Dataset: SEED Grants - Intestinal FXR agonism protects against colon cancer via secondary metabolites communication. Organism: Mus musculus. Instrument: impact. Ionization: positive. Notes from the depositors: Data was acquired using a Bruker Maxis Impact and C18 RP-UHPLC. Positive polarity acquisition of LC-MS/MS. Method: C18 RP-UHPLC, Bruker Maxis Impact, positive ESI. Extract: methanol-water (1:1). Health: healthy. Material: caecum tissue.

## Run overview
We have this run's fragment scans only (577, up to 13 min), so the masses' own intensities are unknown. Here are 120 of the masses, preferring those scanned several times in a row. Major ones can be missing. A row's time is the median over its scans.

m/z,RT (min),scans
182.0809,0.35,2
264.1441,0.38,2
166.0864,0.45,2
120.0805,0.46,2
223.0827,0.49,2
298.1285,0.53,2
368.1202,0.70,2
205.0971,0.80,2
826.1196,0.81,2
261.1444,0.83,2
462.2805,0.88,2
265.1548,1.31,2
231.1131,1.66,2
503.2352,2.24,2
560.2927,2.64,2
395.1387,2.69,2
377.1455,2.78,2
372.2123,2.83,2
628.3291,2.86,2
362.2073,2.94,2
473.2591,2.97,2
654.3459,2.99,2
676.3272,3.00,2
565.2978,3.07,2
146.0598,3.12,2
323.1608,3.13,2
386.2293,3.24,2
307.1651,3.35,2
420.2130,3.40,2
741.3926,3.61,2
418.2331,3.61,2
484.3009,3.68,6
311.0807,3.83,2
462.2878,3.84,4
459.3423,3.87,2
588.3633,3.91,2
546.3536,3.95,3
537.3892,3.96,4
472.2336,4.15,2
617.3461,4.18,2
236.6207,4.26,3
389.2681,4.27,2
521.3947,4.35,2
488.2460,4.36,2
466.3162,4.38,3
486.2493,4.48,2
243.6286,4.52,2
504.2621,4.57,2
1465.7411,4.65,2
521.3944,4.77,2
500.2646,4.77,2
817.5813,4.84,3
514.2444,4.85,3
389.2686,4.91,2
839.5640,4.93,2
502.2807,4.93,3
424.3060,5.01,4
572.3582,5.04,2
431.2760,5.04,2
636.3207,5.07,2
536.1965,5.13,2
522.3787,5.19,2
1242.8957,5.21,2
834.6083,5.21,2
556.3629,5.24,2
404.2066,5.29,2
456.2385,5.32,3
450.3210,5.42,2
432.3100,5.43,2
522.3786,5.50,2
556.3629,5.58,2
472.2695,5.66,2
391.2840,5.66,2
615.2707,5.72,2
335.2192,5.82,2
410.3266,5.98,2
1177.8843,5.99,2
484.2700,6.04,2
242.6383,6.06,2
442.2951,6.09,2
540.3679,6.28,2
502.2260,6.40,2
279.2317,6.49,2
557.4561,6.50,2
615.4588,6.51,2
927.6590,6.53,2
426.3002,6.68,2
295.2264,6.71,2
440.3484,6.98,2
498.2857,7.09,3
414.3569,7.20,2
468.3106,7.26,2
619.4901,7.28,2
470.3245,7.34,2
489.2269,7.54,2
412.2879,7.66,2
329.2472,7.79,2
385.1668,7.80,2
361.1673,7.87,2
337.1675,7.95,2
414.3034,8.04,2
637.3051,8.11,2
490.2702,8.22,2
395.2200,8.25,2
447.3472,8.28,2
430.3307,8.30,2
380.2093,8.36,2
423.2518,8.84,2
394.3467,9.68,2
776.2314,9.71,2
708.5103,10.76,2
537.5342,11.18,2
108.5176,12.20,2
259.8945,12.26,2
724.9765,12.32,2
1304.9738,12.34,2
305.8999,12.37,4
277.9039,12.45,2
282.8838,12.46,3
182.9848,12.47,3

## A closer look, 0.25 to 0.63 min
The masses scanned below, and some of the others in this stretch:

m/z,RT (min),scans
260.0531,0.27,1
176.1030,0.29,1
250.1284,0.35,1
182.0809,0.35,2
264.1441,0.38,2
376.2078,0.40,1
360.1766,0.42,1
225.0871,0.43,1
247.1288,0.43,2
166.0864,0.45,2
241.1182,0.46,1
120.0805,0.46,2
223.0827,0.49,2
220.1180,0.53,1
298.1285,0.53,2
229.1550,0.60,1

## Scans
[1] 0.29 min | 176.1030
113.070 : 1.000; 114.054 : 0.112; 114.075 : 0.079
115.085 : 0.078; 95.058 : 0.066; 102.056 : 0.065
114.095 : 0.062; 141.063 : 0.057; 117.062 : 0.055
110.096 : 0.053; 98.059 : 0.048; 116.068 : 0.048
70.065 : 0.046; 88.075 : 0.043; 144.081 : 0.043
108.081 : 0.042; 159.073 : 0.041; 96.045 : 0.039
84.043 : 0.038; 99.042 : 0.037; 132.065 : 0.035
Likely Citrulline, NC(=O)NCCCC(N)C(=O)O (C6H13N3O3, [M+H]+). Estimated probability 0.75. Class: Carboxylic acids and derivatives. This scan alone may not settle the call.
Peak formulas, by exact mass: 70.065 C4H8N+ | 98.059 C5H8NO+ | 102.056 C4H8NO2+ | 113.070 C5H9N2O+ | 114.054 C5H8NO2+
Candidates for C6H13N3O3 [M+H]+, with the chance of each: 0.75 Citrulline, NC(=O)NCCCC(N)C(=O)O | 0.25 something else

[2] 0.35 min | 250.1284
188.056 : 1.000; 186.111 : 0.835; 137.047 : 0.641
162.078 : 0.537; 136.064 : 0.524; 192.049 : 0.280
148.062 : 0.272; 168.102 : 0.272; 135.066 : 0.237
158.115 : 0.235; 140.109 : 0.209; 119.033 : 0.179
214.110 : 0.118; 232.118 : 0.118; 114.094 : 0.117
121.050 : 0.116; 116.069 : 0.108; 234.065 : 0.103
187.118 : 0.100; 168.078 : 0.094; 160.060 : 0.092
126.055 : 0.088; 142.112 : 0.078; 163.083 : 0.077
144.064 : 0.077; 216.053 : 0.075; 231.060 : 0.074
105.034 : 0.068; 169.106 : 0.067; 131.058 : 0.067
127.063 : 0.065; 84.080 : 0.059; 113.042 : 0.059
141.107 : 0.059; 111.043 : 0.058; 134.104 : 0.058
Composition C10H20NO6+; not identified further. This scan alone may not settle the call.

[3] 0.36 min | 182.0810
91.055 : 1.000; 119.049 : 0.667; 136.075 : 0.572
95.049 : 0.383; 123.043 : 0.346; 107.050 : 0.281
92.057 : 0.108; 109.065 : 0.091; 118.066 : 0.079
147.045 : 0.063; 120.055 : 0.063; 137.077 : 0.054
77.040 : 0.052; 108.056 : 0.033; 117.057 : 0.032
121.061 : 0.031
[M+H]+ of Tyrosine (C9H11NO3); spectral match. NC(Cc1ccc(O)cc1)C(=O)O. Compound class: Carboxylic acids and derivatives.
Peak formulas, by exact mass: 91.055 C7H7+ benzyl/tropylium | 95.049 C6H7O+ | 107.050 C7H7O+ hydroxybenzyl | 109.065 C7H9O+ | 119.049 C8H7O+ | 123.043 C7H7O2+ | 136.075 C8H10NO+ tyrosine immonium

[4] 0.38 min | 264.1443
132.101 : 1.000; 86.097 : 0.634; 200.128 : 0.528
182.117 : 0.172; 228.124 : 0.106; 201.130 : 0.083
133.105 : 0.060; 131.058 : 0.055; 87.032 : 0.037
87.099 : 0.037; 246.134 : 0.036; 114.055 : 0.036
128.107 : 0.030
C11H22NO6+; most likely C11H21NO6 as [M+H]+. No structure assigned. Estimated probability 0.96. Class: Carboxylic acids and derivatives.
Peak formulas, by exact mass: 86.097 C5H12N+ | 132.101 C6H14NO2+ | 182.117 C10H16NO2+ | 200.128 C10H18NO3+
Candidates for C11H21NO6 [M+H]+, with the chance of each: 0.08 CC(C)CC(NCC(=O)C(O)C(O)CO)C(=O)O | 0.03 CC(C)CC(NC1OC(CO)C(O)C1O)C(=O)O (in silico) | 0.03 CC(C)CC(NC(=O)CC(O)C(O)CO)C(=O)O (in silico) | 0.86 something else

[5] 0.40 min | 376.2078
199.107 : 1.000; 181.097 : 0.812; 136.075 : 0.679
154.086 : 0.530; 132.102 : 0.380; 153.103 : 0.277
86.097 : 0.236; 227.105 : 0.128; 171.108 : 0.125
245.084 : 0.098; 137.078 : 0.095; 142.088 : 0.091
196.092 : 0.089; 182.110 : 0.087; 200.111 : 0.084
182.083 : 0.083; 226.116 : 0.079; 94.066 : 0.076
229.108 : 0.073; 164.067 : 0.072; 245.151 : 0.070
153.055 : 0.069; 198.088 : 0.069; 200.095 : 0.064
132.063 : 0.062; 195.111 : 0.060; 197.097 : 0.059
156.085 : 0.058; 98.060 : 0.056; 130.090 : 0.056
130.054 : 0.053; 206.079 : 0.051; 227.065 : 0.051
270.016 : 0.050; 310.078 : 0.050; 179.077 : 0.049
Tentative formulas, best first: C16H30N3O7+ 0.63. If C16H30N3O7+: fragment formulas: 199.107 C9H15N2O3+, 198.088 C8H12N3O3+, 196.092 C5H14N3O5+, 181.097 C9H13N2O2+, 164.067 C4H10N3O4+, 154.086 C8H12NO2+, 153.055 C8H9O3+, 136.075 C8H10NO+, 132.102 C6H14NO2+, 98.060 C5H8NO+, 94.066 C6H8N+, 86.097 C5H12N+.

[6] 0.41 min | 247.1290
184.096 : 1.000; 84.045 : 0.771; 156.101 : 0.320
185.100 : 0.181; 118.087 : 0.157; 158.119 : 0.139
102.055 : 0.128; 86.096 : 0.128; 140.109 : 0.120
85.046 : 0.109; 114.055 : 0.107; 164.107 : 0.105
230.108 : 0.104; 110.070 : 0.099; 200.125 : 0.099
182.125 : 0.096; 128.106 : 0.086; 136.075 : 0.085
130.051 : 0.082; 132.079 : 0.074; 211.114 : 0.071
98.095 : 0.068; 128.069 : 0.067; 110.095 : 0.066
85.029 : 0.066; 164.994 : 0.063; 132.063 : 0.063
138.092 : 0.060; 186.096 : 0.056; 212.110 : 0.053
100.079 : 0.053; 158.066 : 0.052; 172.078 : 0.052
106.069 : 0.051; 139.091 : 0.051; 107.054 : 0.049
C10H19N2O5+; most likely C10H18N2O5 as [M+H]+. No structure assigned. Estimated probability 0.79. Class: Carboxylic acids and derivatives.
Peak formulas, by exact mass: 84.045 C4H6NO+ | 85.029 C4H5O2+ | 86.096 C5H12N+ | 102.055 C4H8NO2+ | 114.055 C5H8NO2+ | 118.087 C5H12NO2+ | 136.075 C8H10NO+ | 138.092 C8H12NO+ | 184.096 C9H14NO3+
Candidates for C10H18N2O5 [M+H]+, with the chance of each: 0.36 gamma-glutamylvaline, CC(C)C(NC(=O)CCC(N)C(=O)O)C(=O)O | 0.11 2-amino-5-[[(1S)-1-carboxybutyl]amino]-5-oxopentanoic acid, CCCC(NC(=O)CCC(N)C(=O)O)C(=O)O | 0.53 something else

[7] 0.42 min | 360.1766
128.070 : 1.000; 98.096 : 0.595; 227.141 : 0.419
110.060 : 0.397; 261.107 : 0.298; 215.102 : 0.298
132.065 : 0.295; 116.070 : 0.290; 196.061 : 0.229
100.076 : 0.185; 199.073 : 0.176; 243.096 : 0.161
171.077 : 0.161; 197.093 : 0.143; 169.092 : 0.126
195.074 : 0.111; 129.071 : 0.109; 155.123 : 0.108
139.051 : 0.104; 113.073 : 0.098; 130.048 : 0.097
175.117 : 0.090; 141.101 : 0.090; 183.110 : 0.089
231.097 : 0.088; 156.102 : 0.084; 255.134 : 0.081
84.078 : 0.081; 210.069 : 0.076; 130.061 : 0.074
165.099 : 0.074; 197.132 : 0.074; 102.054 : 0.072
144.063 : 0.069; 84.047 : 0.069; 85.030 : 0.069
Small ions: 132.065 C5H10NO3+, 128.070 C6H10NO2+, 116.070 C5H10NO2+, 110.060 C6H8NO+, 100.076 C5H10NO+, 98.096 C6H12N+. Tentative formulas, best first: C15H26N3O7+ 0.17.

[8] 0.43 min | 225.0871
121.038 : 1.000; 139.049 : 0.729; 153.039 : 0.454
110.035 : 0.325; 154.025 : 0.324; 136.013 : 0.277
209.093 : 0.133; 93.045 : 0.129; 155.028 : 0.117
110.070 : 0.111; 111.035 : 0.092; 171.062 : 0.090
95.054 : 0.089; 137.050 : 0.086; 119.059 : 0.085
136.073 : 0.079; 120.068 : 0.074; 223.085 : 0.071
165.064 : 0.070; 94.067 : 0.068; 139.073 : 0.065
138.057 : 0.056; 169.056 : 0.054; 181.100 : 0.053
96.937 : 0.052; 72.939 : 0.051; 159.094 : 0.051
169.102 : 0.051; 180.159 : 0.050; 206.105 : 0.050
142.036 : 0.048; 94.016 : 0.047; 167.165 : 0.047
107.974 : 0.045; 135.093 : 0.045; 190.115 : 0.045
Composition C10H13N2O4+; not identified further. This scan alone may not settle the call.

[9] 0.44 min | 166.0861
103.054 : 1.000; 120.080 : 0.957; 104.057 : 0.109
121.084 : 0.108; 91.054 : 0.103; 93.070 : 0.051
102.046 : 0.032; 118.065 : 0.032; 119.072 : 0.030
[M+H]+ of C9H11NO2; best candidate, uncertain: Phenylalanine, NC(Cc1ccccc1)C(=O)O. Estimated probability 0.67.
Peak formulas, by exact mass: 91.054 C7H7+ | 93.070 C7H9+ | 103.054 C8H7+ | 120.080 C8H10N+
Candidates for C9H11NO2 [M+H]+, with the chance of each: 0.67 Phenylalanine, NC(Cc1ccccc1)C(=O)O | 0.33 something else

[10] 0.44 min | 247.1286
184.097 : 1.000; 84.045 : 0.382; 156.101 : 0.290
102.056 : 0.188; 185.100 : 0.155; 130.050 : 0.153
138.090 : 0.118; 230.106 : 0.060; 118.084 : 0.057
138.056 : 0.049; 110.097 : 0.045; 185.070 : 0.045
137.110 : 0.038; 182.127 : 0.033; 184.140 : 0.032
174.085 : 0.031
C10H19N2O5+; most likely C10H18N2O5 as [M+H]+. No structure assigned. Estimated probability 0.80. Class: Carboxylic acids and derivatives. This scan alone may not settle the call.
Peak formulas, by exact mass: 84.045 C4H6NO+ | 102.056 C4H8NO2+ | 130.050 C5H8NO3+ | 138.090 C8H12NO+ | 156.101 C8H14NO2+ | 184.097 C9H14NO3+
Candidates for C10H18N2O5 [M+H]+, with the chance of each: 0.33 gamma-glutamylvaline, CC(C)C(NC(=O)CCC(N)C(=O)O)C(=O)O | 0.07 2-amino-5-[[(1S)-1-carboxybutyl]amino]-5-oxopentanoic acid, CCCC(NC(=O)CCC(N)C(=O)O)C(=O)O | 0.60 something else

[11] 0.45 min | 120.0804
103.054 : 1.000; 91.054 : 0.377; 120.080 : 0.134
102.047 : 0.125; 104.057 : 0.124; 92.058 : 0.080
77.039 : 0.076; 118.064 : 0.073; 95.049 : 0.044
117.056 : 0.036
Composition C8H10N+; not identified further. This scan alone may not settle the call. Estimated probability 0.96.
Peak formulas, by exact mass: 77.039 C6H5+ | 91.054 C7H7+ | 102.047 C8H6+• | 103.054 C8H7+ | 120.080 C8H10N+ precursor

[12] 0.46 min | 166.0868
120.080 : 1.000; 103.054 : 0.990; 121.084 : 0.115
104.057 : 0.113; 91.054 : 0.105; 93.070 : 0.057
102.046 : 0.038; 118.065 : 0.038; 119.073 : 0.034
[M+H]+ of C9H11NO2; best candidate, uncertain: Phenylalanine, NC(Cc1ccccc1)C(=O)O. Estimated probability 0.67.
Peak formulas, by exact mass: 91.054 C7H7+ | 93.070 C7H9+ | 103.054 C8H7+ | 120.080 C8H10N+
Candidates for C9H11NO2 [M+H]+, with the chance of each: 0.67 Phenylalanine, NC(Cc1ccccc1)C(=O)O | 0.33 something else

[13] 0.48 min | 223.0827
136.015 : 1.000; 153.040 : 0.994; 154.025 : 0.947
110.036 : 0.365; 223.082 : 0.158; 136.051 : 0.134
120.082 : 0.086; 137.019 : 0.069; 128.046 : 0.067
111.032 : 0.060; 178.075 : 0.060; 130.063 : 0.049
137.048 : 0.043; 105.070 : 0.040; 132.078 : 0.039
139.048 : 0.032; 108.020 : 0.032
C9H11N4O3+; most likely C9H10N4O3 as [M+H]+. No structure assigned. Estimated probability 0.98. Class: Imidazopyrimidines.
Peak formulas, by exact mass: 110.036 C6H6O2+• | 128.046 C4H6N3O2+ | 136.051 C6H6N3O+ | 153.040 C5H5N4O2+ | 154.025 C5H4N3O3+ | 223.082 C9H11N4O3+ precursor

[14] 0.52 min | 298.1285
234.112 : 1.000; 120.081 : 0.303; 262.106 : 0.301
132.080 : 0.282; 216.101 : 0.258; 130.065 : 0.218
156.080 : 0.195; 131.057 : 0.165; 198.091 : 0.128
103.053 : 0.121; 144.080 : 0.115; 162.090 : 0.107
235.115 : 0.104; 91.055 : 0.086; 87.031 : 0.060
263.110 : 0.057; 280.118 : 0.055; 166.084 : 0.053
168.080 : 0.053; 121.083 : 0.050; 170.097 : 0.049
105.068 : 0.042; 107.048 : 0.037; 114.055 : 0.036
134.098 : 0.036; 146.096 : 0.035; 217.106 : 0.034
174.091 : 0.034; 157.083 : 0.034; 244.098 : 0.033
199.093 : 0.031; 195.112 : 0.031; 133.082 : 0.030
C14H20NO6+; most likely C14H19NO6 as [M+H]+. No structure assigned. Estimated probability 0.99. Class: Carboxylic acids and derivatives.
Peak formulas, by exact mass: 91.055 C7H7+ | 120.081 C8H10N+ | 130.065 C9H8N+ | 132.080 C9H10N+ | 144.080 C10H10N+ | 156.080 C11H10N+ | 162.090 C10H12NO+ | 168.080 C12H10N+ | 198.091 C13H12NO+ | 216.101 C13H14NO2+ | 234.112 C13H16NO3+ | 280.118 C14H18NO5+
Candidates for C14H19NO6 [M+H]+, with the chance of each: 0.28 O=C(O)C(Cc1ccccc1)NCC1(O)OCC(O)C1O | 0.05 O=CC(NC(Cc1ccccc1)C(=O)O)C(O)C(O)CO (in silico) | 0.03 O=C(O)C(Cc1ccccc1)N=CC(O)C(O)C(O)CO (in silico) | 0.64 something else

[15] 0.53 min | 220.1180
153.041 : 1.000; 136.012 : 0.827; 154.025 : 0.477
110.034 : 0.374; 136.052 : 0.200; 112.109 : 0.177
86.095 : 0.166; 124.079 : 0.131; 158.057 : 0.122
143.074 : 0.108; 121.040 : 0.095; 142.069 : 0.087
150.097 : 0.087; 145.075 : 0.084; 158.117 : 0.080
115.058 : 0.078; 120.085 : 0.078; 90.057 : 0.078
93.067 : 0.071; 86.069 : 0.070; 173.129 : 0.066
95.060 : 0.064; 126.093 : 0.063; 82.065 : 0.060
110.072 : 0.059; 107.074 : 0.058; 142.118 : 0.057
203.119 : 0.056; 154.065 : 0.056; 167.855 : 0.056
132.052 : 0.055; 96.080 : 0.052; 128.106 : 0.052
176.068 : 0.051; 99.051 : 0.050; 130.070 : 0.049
Best ion formula, uncertain: C9H18NO5+. Much of the strong signal is not assigned to this ion.

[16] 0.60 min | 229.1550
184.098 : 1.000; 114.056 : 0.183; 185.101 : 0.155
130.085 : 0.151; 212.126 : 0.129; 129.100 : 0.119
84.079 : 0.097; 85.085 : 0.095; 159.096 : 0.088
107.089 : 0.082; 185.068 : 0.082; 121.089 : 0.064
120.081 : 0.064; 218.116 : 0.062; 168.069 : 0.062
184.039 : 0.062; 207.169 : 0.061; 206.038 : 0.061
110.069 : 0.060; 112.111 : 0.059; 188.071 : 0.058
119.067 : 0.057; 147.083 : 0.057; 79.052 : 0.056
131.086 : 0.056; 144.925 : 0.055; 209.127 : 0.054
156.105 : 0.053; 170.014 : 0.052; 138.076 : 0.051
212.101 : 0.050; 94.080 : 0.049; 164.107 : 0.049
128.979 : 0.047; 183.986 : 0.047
Best ion formula, uncertain: C11H21N2O3+. This scan alone may not settle the call.

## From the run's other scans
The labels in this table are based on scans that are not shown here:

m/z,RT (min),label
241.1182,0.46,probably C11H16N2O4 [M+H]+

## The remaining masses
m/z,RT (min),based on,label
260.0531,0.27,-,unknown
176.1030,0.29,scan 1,"likely Citrulline, C6H13N3O3 [M+H]+"
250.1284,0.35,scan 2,probably C10H20NO6+
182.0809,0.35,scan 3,"putatively Tyrosine, C9H11NO3 [M+H]+"
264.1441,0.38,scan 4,probably C11H21NO6 [M+H]+
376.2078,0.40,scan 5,unknown
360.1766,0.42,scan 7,unknown
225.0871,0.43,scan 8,probably C10H13N2O4+
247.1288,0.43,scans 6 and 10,probably C10H18N2O5 [M+H]+
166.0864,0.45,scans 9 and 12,"tentatively Phenylalanine, C9H11NO2 [M+H]+"
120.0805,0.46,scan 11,probably C8H10N+
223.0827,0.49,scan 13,probably C9H10N4O3 [M+H]+
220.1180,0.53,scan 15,tentatively C9H18NO5+ (the spectrum may be mixed)
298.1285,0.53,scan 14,probably C14H19NO6 [M+H]+
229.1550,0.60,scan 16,tentatively C11H21N2O3+